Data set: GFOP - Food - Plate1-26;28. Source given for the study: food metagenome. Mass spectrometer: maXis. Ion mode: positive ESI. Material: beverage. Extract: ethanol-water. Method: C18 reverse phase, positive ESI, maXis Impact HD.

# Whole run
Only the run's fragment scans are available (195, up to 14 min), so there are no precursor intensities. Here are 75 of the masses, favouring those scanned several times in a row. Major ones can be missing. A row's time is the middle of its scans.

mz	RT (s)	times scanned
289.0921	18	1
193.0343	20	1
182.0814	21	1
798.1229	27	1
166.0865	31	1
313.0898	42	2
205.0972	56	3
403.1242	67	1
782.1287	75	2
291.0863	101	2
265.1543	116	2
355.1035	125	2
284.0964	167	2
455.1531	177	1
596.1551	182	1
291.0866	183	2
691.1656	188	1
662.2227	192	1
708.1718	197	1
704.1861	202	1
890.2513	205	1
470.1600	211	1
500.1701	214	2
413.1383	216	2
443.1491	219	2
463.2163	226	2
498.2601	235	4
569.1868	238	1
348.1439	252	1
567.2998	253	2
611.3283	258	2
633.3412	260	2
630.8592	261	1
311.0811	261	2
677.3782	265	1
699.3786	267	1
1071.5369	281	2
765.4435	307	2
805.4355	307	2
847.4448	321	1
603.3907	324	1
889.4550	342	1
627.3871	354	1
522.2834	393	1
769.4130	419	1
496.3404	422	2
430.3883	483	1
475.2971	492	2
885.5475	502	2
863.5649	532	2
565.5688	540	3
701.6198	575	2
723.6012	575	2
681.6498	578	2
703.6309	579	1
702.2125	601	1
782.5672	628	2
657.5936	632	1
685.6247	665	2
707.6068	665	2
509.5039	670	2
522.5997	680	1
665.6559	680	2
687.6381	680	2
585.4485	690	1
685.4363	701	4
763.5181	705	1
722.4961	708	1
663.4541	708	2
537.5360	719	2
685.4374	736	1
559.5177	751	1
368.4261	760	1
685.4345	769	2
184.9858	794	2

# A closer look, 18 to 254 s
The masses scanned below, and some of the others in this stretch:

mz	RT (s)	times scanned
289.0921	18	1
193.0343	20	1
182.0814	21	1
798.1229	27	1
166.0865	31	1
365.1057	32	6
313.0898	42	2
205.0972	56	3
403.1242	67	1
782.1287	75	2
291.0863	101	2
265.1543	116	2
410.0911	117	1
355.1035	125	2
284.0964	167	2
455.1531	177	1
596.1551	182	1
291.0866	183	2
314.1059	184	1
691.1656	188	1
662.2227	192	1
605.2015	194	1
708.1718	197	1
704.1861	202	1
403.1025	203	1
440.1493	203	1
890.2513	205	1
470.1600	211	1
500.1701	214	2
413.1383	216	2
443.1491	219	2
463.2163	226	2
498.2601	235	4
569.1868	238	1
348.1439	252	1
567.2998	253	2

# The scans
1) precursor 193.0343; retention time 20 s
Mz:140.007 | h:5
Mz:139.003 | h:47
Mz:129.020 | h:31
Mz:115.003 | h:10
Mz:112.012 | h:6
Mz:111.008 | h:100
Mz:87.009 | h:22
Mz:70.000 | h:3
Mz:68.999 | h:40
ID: Composition C6H9O7+; not identified further. Another ion of the same compound would help confirm this. (p = 0.98).
Peak assignments: 87.009 C3H3O3+ | 111.008 C5H3O3+ | 115.003 C4H3O4+ | 129.020 C5H5O4+

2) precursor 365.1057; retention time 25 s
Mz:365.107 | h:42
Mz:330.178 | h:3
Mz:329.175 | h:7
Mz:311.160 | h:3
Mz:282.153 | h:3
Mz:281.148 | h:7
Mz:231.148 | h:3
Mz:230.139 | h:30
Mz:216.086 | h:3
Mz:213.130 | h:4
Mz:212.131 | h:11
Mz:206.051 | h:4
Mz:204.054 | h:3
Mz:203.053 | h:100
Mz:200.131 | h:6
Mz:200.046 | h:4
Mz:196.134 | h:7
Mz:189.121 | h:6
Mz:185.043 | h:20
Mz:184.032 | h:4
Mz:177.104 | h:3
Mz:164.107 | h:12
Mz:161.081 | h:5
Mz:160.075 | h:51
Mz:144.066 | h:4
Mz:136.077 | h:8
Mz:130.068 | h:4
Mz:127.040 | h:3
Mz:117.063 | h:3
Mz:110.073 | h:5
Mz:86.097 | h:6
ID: Composition C12H22NaO11+; not identified further. (p = 0.99). Likely class: Organooxygen compounds.
Peak assignments: 185.043 C6H10NaO5+ | 203.053 C6H12NaO6+ | 365.107 precursor

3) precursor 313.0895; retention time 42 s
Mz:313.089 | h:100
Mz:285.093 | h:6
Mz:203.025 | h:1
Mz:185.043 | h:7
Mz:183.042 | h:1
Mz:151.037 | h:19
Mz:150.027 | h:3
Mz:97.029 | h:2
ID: Likely formula C12H18O8 ([M+Na]+, ion C12H18NaO8+). (p = 0.98). Likely class: Organooxygen compounds.
Peak assignments: 97.029 C5H5O2+ | 151.037 C6H8NaO3+ | 185.043 C6H10NaO5+ | 313.089 precursor
Chance of each structure for C12H18O8 [M+Na]+: 2,5-dimethyl-4-hydroxy-3(2H)-furanone beta-glucopyranoside, CC1=C(OC2OC(CO)C(O)C(O)C2O)C(=O)C(C)O1, p=0.46 | CC1=C(OC2OC(CO)C(O)C(O)C2O)OC(C)C1=O, p=0.04 | other, p=0.50

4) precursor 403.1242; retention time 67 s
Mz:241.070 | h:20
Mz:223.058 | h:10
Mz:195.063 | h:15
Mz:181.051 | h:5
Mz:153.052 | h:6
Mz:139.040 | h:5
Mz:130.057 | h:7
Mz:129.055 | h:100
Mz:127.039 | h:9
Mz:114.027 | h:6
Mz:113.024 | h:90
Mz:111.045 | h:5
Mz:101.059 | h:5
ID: Likely formula C17H22O11 ([M+H]+, ion C17H23O11+). (p = 0.78).
Peak assignments: 111.045 C6H7O2+ | 113.024 C5H5O3+ | 127.039 C6H7O3+ | 129.055 C6H9O3+ | 139.040 C7H7O3+ | 181.051 C9H9O4+

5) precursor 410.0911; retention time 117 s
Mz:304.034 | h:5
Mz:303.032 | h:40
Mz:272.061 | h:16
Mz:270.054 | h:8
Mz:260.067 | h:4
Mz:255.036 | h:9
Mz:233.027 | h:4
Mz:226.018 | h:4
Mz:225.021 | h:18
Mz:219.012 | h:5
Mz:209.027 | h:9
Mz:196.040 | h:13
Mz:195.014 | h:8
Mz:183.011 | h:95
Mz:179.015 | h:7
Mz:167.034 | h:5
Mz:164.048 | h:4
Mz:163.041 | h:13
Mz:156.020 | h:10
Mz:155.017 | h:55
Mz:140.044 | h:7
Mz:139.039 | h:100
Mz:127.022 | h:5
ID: Likely formula C18H19NO8S ([M+H]+, ion C18H20NO8S+). (p = 0.99).
Peak assignments: 127.022 C6H7OS+ | 139.039 C7H7O3+ | 155.017 C7H7O2S+ | 167.034 C8H7O4+ | 183.011 C8H7O3S+ | 195.014 C5H7O8+ | 209.027 C10H9O3S+ | 219.012 C11H7O3S+ | 226.018 C9H8NO4S+ | 233.027 C12H9O3S+

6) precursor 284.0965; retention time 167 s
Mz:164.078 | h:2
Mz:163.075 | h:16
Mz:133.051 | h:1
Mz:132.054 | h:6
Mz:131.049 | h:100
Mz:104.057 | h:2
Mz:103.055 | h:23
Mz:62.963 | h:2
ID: Composition C13H18NO4S+; not identified further. (p = 1.00). Likely class: Carboxylic acids and derivatives.
Peak assignments: 103.055 C8H7+ | 131.049 C9H7O+ | 163.075 C10H11O2+

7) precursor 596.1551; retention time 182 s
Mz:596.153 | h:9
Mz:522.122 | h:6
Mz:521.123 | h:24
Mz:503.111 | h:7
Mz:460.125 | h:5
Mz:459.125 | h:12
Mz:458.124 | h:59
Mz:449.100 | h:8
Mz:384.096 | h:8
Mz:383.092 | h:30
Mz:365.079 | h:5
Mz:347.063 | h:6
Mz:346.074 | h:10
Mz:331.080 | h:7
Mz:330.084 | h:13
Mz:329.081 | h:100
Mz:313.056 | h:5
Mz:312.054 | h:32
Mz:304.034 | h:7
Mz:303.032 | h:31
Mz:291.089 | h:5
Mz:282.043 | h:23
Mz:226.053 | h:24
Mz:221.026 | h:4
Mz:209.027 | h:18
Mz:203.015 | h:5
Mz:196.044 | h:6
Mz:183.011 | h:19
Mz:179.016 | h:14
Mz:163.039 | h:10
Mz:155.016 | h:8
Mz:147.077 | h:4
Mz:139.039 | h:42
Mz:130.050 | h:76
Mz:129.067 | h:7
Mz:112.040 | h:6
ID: Likely formula C25H29N3O12S ([M+H]+, ion C25H30N3O12S+). (p = 0.97). Likely class: Carboxylic acids and derivatives.
Peak assignments: 112.040 C5H6NO2+ | 129.067 C5H9N2O2+ | 130.050 C5H8NO3+ | 139.039 C7H7O3+ | 147.077 C5H11N2O3+ | 155.016 C7H7O2S+ | 163.039 C9H7O3+ | 179.016 C9H7O2S+ | 183.011 C8H7O3S+ | 196.044 C9H10NO2S+ | 203.015 C2H7N2O9+ | 209.027 C10H9O3S+ | 221.026 C2H9N2O10+ | 329.081 C13H17N2O6S+ | 347.063 C13H15O11+ | 365.079 C19H13N2O6+ | 449.100 C23H17N2O8+ | 458.124 C18H24N3O9S+ | 521.123 C23H25N2O10S+ | 596.153 precursor
Chance of each structure for C25H29N3O12S [M+H]+: NC(CCC(=O)NC(CSc1cc(C2Oc3cc(O)cc(O)c3CC2O)cc(O)c1O)C(=O)NCC(=O)O)C(=O)O (in silico), p=0.08 | NC(CCC(=O)NC(CSc1c(C2Oc3cc(O)cc(O)c3CC2O)ccc(O)c1O)C(=O)NCC(=O)O)C(=O)O (in silico), p=0.07 | other, p=0.85

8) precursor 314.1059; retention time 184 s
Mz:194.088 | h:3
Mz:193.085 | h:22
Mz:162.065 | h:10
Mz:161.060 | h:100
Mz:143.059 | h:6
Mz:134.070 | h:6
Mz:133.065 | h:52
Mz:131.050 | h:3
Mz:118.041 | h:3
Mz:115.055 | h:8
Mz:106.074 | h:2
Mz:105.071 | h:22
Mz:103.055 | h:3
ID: Composition C14H20NO5S+; not identified further. (p = 0.99).
Peak assignments: 105.071 C8H9+ | 115.055 C9H7+ | 133.065 C9H9O+ | 161.060 C10H9O2+

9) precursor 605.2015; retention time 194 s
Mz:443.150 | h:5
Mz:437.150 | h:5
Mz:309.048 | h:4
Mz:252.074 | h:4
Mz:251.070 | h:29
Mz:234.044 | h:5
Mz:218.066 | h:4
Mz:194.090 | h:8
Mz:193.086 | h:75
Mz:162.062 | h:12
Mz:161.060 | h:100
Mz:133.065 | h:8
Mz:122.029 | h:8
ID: No confident match or formula.

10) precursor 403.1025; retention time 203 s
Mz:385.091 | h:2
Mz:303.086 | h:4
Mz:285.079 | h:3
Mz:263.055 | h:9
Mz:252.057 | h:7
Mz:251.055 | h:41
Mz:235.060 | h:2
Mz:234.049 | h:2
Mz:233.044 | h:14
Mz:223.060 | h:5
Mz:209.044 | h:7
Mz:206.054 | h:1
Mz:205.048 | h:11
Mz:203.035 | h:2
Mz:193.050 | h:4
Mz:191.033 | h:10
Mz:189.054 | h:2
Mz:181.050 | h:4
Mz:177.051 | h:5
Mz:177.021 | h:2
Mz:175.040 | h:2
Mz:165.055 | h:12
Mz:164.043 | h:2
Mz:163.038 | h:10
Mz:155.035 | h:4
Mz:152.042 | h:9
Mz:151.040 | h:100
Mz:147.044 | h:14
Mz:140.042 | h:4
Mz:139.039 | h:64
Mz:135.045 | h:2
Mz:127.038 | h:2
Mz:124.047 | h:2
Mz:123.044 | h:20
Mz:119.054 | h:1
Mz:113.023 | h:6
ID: Likely formula C20H18O9 ([M+H]+, ion C20H19O9+). (p = 0.96).
Peak assignments: 113.023 C5H5O3+ | 123.044 C7H7O2+ | 139.039 C7H7O3+ | 147.044 C9H7O2+ | 151.040 C8H7O3+ | 165.055 C9H9O3+ | 181.050 C9H9O4+ | 223.060 C11H11O5+ | 233.044 C12H9O5+ | 251.055 C12H11O6+
Chance of each structure for C20H18O9 [M+H]+: O=C1COC(Cc2c(O)cc(O)c3c2OC(c2ccc(O)c(O)c2)C(O)C3)=C1O, p=0.15 | O=C1COC(Cc2c(O)cc3c(c2O)CC(O)C(c2ccc(O)c(O)c2)O3)=C1O, p=0.10 | other, p=0.75

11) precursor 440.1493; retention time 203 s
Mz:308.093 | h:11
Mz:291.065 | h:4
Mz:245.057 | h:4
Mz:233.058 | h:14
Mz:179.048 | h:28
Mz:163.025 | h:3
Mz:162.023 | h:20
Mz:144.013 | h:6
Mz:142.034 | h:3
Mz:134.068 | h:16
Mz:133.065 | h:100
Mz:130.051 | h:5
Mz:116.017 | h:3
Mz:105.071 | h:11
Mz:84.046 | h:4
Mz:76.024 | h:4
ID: Likely formula C19H25N3O7S ([M+H]+, ion C19H26N3O7S+). (p = 0.99).
Peak assignments: 105.071 C8H9+ | 130.051 C5H8NO3+ | 133.065 C9H9O+
Chance of each structure for C19H25N3O7S [M+H]+: O=C(O)CNC(=O)C(CS)NC(=O)CCC(NCC=Cc1ccc(O)cc1)C(=O)O (in silico), p=0.18 | NC(CCC(=O)NC(CSC(CC=O)c1ccccc1)C(=O)NCC(=O)O)C(=O)O, p=0.13 | NC(CCC(=O)NC(CSCC=Cc1ccc(O)cc1)C(=O)NCC(=O)O)C(=O)O, p=0.09 | other, p=0.60

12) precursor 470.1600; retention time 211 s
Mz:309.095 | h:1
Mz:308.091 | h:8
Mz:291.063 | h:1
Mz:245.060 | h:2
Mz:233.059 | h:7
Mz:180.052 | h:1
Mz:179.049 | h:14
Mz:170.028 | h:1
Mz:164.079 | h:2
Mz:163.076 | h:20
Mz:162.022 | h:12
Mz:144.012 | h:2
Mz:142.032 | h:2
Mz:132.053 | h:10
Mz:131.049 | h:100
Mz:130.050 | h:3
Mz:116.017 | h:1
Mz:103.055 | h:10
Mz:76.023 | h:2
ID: Likely formula C20H27N3O8S ([M+H]+, ion C20H28N3O8S+). (p = 0.99).
Peak assignments: 103.055 C8H7+ | 131.049 C9H7O+ | 162.022 C5H8NO3S+ | 163.076 C10H11O2+ | 308.091 C10H18N3O6S+
Chance of each structure for C20H27N3O8S [M+H]+: COc1cc(C=CCSCC(NC(=O)CCC(N)C(=O)O)C(=O)NCC(=O)O)ccc1O, p=0.23 | COc1cc(C=CCNC(CCC(=O)NC(CS)C(=O)NCC(=O)O)C(=O)O)ccc1O (in silico), p=0.05 | other, p=0.72

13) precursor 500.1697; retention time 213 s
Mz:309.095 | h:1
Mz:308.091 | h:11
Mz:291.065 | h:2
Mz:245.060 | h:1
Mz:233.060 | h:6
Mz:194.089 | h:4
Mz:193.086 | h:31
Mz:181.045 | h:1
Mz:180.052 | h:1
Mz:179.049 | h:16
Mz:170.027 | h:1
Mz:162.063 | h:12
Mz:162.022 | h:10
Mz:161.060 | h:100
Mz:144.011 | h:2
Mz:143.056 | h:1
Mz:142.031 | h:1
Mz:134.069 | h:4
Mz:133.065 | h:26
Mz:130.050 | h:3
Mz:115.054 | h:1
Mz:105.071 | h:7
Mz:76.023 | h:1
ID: Likely formula C21H29N3O9S ([M+H]+, ion C21H30N3O9S+). (p = 1.00).
Peak assignments: 105.071 C8H9+ | 133.065 C9H9O+ | 161.060 C10H9O2+ | 162.022 C5H8NO3S+ | 193.086 C11H13O3+ | 308.091 C10H18N3O6S+
Chance of each structure for C21H29N3O9S [M+H]+: S-sinapylglutathione, COc1cc(C=CCSCC(NC(=O)CCC(N)C(=O)O)C(=O)NCC(=O)O)cc(OC)c1O, p=0.43 | sinapyl-glutathione, COc1cc(C=CCNC(CCC(=O)NC(CS)C(=O)NCC(=O)O)C(=O)O)cc(OC)c1O, p=0.06 | other, p=0.51

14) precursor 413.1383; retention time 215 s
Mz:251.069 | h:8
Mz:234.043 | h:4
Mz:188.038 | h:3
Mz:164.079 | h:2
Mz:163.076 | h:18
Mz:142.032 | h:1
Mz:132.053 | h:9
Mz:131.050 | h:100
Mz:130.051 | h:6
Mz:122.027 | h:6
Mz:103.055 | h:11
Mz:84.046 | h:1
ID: Level 2: C18H24N2O7S | [M+H]+ | COc1cc(C=CCNC(CCC(=O)NC(CS)C(=O)O)C(=O)O)ccc1O.
Peak assignments: 103.055 C8H7+ | 122.027 C3H8NO2S+ | 130.051 C5H8NO3+ | 131.050 C9H7O+ | 142.032 C6H8NOS+ | 163.076 C10H11O2+ (piece *CC=Cc1ccc(O)c(OC)c1) | 188.038 C7H10NO3S+ | 251.069 C8H15N2O5S+ (piece *NC(CCC(=O)NC(CS)C(=O)O)C(=O)O)

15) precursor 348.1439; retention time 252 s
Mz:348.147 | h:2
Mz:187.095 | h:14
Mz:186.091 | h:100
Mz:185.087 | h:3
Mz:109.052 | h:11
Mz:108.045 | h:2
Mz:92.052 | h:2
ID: Likely formula C18H21NO6 ([M+H]+, ion C18H22NO6+). (p = 0.99).
Peak assignments: 109.052 C6H7NO+• | 186.091 C12H12NO+ | 348.147 precursor
Chance of each structure for C18H21NO6 [M+H]+: 2-(4-anilinophenoxy)-6-(hydroxymethyl)oxane-3,4,5-triol, OCC1OC(Oc2ccc(Nc3ccccc3)cc2)C(O)C(O)C1O (in silico), p=0.15 | 2-(2-anilinophenoxy)-6-(hydroxymethyl)oxane-3,4,5-triol, OCC1OC(Oc2ccccc2Nc2ccccc2)C(O)C(O)C1O, p=0.06 | other, p=0.79

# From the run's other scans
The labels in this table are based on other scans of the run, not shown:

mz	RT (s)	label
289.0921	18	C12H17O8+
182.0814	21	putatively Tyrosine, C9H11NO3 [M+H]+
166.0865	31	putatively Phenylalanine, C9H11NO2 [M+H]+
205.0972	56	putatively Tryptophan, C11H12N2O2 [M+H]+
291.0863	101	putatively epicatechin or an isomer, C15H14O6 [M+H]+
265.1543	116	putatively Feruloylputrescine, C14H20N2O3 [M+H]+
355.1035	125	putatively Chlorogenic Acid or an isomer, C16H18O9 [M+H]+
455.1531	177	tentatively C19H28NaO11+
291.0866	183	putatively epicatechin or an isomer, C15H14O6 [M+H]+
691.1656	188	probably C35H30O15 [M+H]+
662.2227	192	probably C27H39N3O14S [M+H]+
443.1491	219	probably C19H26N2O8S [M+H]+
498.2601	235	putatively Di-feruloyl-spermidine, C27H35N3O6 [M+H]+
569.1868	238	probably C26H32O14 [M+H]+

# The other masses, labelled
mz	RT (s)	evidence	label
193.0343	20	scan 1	probably C6H9O7+
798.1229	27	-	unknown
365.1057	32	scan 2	C12H22NaO11+
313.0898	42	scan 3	probably C12H18O8 [M+Na]+
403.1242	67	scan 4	probably C17H22O11 [M+H]+
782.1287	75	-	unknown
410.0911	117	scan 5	probably C18H19NO8S [M+H]+
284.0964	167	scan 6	C13H18NO4S+
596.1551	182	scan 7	probably C25H29N3O12S [M+H]+
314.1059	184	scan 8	C14H20NO5S+
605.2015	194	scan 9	unknown
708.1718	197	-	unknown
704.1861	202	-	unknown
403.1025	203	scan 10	probably C20H18O9 [M+H]+
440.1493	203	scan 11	probably C19H25N3O7S [M+H]+
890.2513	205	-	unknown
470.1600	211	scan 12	probably C20H27N3O8S [M+H]+
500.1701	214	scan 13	probably C21H29N3O9S [M+H]+
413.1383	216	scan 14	putatively COc1cc(C=CCNC(CCC(=O)NC(CS)C(=O)O)C(=O)O)ccc1O, C18H24N2O7S [M+H]+
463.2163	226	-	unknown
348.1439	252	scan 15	probably C18H21NO6 [M+H]+
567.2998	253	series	probably a PEG-type polymer or detergent, one of a series 44.026 Da apart in neutral mass